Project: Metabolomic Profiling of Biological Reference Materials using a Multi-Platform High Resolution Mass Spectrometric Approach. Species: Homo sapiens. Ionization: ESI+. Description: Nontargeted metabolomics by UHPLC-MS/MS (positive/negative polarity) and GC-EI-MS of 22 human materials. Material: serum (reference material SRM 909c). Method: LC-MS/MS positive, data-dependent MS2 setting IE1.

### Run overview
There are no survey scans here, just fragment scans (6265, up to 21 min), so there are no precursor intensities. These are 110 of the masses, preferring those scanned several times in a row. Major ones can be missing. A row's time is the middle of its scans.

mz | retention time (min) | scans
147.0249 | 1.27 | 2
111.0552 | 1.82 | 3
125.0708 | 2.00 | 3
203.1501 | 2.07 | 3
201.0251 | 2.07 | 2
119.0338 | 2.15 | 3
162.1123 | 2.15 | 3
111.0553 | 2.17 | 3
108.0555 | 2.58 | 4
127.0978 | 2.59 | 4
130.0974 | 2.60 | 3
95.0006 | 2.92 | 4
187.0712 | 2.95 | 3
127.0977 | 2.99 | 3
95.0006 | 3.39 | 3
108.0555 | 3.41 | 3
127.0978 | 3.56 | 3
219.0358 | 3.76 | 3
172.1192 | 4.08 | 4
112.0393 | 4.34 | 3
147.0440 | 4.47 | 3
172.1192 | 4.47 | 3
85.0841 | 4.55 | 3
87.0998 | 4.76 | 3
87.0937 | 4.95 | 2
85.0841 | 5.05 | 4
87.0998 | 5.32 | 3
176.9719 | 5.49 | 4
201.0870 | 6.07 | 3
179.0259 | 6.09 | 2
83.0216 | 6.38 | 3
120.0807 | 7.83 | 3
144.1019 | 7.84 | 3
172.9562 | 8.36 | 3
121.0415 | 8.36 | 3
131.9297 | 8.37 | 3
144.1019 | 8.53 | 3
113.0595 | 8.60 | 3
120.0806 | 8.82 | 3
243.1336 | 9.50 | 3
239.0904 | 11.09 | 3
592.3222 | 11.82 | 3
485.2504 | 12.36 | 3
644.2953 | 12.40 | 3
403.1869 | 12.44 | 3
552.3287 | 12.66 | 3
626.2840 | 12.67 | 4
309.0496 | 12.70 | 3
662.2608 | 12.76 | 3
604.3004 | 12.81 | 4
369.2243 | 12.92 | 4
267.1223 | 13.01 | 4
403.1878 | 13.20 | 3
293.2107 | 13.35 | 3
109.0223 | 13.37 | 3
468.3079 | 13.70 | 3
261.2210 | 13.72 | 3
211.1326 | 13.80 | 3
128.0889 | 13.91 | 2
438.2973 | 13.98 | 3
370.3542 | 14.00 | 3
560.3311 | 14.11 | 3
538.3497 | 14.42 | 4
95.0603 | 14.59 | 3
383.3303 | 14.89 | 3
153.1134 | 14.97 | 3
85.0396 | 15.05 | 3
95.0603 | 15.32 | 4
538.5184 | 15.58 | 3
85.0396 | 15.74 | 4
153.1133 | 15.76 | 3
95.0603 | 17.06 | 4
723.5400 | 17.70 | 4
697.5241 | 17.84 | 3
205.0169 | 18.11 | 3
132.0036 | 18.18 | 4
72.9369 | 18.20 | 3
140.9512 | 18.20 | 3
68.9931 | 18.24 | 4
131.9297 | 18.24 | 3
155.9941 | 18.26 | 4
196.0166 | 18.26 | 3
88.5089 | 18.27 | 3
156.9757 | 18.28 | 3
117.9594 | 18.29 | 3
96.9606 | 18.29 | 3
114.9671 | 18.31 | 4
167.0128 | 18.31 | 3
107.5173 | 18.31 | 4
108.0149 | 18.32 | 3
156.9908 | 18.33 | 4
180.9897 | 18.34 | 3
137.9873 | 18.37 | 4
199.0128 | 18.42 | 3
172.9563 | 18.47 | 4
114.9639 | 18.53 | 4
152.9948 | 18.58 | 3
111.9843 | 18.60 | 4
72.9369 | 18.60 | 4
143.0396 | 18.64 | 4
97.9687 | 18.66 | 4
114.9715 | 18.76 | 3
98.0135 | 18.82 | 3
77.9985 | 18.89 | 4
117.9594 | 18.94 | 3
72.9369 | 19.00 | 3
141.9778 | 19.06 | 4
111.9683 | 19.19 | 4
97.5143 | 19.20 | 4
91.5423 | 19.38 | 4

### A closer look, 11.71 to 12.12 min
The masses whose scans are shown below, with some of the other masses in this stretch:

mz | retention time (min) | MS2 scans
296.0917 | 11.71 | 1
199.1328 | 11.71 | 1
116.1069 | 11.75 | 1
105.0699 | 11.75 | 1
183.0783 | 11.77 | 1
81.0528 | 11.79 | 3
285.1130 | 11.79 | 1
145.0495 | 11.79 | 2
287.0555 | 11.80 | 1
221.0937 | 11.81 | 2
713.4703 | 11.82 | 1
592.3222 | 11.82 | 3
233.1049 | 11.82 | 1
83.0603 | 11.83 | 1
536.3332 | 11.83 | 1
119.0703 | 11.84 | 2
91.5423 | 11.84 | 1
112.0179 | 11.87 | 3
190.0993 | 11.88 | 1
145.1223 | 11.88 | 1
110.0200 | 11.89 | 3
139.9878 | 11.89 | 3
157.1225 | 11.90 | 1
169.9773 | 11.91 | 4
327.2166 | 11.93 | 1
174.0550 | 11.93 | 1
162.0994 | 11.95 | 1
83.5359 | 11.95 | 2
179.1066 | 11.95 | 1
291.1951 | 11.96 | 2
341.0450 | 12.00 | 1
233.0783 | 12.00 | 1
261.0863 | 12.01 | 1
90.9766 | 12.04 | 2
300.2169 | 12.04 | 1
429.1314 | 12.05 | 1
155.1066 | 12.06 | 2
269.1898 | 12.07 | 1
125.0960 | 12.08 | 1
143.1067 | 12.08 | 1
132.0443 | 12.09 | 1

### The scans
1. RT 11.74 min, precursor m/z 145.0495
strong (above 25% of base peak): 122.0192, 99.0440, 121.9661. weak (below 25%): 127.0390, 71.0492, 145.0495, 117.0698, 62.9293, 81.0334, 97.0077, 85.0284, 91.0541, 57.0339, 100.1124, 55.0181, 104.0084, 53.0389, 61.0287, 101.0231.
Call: Composition C6H9O4+; not identified further.

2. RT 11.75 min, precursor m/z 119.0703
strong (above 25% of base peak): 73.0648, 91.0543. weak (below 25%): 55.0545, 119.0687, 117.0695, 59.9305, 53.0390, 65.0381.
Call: C5H11O3+; most likely C5H10O3 as [M+H]+. No structure assigned. Confidence 0.98.
Ranked candidates for C5H10O3 [M+H]+: 2-Hydroxy-3-methylbutyric acid, CC(C)C(O)C(=O)O (0.36); CCCC(O)C(=O)O (0.15); 2-hydroxy-2-methylbutyric acid, CCC(C)(O)C(=O)O (0.08); 3-hydroxy-2,2-dimethylpropanoic acid, CC(C)(CO)C(=O)O (0.04); other (0.37)

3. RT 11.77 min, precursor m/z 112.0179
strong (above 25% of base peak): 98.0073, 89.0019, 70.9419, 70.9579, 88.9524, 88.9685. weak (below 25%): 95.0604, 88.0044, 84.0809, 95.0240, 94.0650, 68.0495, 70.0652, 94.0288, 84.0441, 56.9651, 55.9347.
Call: Reads as inorganic or metal-containing ion. This scan alone may not settle the call. Confidence 0.78.

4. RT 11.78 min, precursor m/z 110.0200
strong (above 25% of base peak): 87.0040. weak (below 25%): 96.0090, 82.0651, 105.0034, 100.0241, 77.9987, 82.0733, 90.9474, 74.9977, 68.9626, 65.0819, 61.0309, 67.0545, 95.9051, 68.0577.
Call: Reads as inorganic or metal-containing ion. Confidence 0.92.

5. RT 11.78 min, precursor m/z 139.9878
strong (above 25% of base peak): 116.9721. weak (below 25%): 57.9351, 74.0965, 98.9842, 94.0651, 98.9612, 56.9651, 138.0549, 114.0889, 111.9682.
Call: Reads as inorganic or metal-containing ion. Confidence 0.80.

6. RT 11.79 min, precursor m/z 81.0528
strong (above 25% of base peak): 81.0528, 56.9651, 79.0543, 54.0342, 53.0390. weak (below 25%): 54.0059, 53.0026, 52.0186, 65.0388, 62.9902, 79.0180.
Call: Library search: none. Formula: undetermined.

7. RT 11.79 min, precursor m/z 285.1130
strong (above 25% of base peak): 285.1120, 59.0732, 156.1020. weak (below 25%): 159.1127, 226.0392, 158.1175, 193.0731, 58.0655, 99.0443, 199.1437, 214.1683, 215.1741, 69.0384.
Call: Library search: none. Formula: undetermined. Losses from the precursor: C3H9N to 226.0392. Small ions: 159.1127 C7H15N2O2+, 158.1175 C8H16NO2+, 156.1020 C8H14NO2+, 99.0443 C5H7O2+, 58.0655 C3H8N+.

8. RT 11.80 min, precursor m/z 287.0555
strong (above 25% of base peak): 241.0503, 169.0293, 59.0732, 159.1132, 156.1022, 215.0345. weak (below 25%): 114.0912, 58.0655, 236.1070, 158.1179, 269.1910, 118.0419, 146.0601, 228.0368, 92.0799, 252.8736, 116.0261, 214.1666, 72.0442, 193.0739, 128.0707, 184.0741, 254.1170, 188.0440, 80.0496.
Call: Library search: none. Formula candidates: C9H17Cl2N2O4+ 0.11; C13H13ClN2NaO2+ 0.10. Losses from the precursor: CH2O2 to 241.0503. Small ions: 128.0707 C6H10NO2+, 80.0496 C5H6N+, 72.0442 C3H6NO+, 58.0655 C3H8N+.

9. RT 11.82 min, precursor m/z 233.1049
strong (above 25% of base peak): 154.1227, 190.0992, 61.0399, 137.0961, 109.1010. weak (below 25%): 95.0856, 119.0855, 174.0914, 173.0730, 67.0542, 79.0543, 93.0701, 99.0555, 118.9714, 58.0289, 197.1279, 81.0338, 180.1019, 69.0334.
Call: Tentative composition C10H18ClN2O2+. Confidence 0.51.
Ranked candidates for C10H17ClN2O2 [M+H]+: NC(=O)CC1(CC(=O)NCl)CCCCC1 (in silico) (0.16); other (0.84)

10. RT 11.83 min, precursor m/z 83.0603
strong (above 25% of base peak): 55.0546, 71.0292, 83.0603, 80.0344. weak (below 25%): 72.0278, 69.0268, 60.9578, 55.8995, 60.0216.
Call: C4H7N2+; most likely C4H6N2 as [M+H]+. No structure assigned.

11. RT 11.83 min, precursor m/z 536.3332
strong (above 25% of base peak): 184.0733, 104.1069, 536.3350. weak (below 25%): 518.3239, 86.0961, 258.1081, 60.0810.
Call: Tentatively the lipid LPC 18:2;O (C26H50NO8P, [M+H]+). Confidence 0.95.

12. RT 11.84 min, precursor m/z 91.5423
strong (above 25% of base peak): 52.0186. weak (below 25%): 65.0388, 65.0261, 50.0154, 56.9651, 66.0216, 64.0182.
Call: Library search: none. Formula: undetermined.

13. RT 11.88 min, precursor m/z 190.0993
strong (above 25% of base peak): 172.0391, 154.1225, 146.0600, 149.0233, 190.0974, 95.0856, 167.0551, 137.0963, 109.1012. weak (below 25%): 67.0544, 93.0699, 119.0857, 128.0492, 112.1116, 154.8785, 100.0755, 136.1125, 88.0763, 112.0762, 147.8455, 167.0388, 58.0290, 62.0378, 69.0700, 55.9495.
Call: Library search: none. Formula: undetermined. Losses from the precursor: HCl to 154.1225. Small ions: 154.1225 C9H16NO+, 137.0963 C9H13O+, 109.1012 C8H13+, 95.0856 C7H11+, 67.0544 C5H7+.

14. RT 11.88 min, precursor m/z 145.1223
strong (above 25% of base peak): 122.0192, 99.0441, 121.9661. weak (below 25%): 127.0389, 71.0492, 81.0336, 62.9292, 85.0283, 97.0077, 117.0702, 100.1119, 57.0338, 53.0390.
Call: C8H17O2+; most likely C8H16O2 as [M+H]+. No structure assigned. Much of the strong signal is not assigned to this ion.

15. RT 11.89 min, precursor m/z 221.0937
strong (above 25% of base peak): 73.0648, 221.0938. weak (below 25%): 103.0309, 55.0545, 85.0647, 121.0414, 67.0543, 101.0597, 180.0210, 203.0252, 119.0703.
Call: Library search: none. Formula candidates: C9H18O4P+ 0.47. Small ions: 73.0648 C4H9O+, 55.0545 C4H7+.

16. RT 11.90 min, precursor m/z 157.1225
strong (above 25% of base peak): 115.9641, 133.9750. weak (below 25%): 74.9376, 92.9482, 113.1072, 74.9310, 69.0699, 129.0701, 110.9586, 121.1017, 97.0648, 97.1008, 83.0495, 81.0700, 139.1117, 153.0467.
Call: Composition C9H17O2+; not identified further. This scan alone may not settle the call. Much of the strong signal is not assigned to this ion.

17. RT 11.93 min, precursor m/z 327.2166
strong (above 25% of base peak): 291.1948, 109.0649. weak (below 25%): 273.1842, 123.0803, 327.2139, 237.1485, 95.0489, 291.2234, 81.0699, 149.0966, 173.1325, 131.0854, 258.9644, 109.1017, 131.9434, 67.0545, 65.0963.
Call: Tentative composition C18H31O5+. This ion alone may not settle the call. Confidence 0.86.

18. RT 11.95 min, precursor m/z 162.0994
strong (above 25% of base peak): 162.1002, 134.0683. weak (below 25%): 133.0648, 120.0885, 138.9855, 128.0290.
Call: Composition C11H13O+; not identified further. What was isolated is the M+1 isotope of that ion.

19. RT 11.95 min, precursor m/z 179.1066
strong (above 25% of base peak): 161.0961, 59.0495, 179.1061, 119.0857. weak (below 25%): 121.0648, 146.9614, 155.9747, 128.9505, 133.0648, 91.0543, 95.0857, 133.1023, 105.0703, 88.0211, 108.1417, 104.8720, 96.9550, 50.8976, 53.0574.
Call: Composition C11H15O2+; not identified further. Confidence 1.00.

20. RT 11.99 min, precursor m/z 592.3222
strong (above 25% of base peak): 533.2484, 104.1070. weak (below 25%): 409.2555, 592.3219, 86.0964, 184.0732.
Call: Tentative composition C26H52NNaO10P+. Confidence 0.69.

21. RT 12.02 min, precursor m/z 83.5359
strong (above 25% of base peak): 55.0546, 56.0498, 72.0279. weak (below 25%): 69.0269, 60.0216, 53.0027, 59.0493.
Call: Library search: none. Formula: undetermined.

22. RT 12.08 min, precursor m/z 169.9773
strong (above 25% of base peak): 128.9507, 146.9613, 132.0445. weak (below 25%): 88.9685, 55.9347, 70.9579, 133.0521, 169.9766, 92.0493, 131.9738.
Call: Reads as inorganic or metal-containing ion. Confidence 0.80.

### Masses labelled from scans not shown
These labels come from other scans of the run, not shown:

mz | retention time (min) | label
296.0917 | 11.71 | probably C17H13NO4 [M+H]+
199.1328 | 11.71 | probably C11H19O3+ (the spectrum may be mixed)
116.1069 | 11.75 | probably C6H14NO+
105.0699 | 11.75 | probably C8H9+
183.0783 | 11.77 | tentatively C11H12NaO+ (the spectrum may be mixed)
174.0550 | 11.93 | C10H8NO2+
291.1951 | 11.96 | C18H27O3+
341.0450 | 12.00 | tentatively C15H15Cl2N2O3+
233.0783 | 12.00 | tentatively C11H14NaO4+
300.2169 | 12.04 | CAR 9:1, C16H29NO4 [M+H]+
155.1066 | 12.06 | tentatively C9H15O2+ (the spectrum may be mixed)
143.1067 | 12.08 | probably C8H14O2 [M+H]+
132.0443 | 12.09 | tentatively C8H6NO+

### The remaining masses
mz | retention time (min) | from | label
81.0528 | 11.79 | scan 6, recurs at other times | unassigned (perhaps background, or a peak's tail)
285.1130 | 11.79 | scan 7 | unassigned
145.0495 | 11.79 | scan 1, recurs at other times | probably C6H9O4+ (perhaps background, or a peak's tail)
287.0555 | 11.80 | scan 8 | unassigned
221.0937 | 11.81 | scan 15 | unassigned
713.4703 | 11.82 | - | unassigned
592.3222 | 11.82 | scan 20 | tentatively C26H52NNaO10P+
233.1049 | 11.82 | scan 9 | tentatively C10H18ClN2O2+
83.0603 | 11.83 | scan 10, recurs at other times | probably C4H6N2 [M+H]+ (perhaps background, or a peak's tail)
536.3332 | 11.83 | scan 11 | tentatively LPC 18:2;O, C26H50NO8P [M+H]+
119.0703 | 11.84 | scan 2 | probably C5H10O3 [M+H]+
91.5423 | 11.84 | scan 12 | unassigned
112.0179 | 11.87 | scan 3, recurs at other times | probably an inorganic or metal-containing ion (perhaps background, or a peak's tail)
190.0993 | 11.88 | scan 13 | unassigned
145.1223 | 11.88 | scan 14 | probably C8H16O2 [M+H]+ (the spectrum may be mixed)
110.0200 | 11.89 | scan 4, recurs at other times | probably an inorganic or metal-containing ion (perhaps background, or a peak's tail)
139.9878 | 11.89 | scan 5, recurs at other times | probably an inorganic or metal-containing ion (perhaps background, or a peak's tail)
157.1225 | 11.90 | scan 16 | probably C9H17O2+ (the spectrum may be mixed)
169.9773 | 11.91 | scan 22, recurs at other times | probably an inorganic or metal-containing ion (perhaps background, or a peak's tail)
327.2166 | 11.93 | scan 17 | tentatively C18H31O5+
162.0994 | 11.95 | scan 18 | perhaps an isotope peak of C11H13O+
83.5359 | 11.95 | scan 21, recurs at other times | unassigned (perhaps background, or a peak's tail)
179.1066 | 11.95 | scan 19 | C11H15O2+
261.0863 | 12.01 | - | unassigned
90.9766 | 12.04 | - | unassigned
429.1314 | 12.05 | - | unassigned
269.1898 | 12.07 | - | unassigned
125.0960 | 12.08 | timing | probably [M+H-H2O]+ of the molecule that gives 143.1067 (C8H14O2)

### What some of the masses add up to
- At 12.08 min, 2 masses probably come from one molecule, C8H14O2: 143.1067 [M+H]+ and 125.0960 [M+H-H2O]+.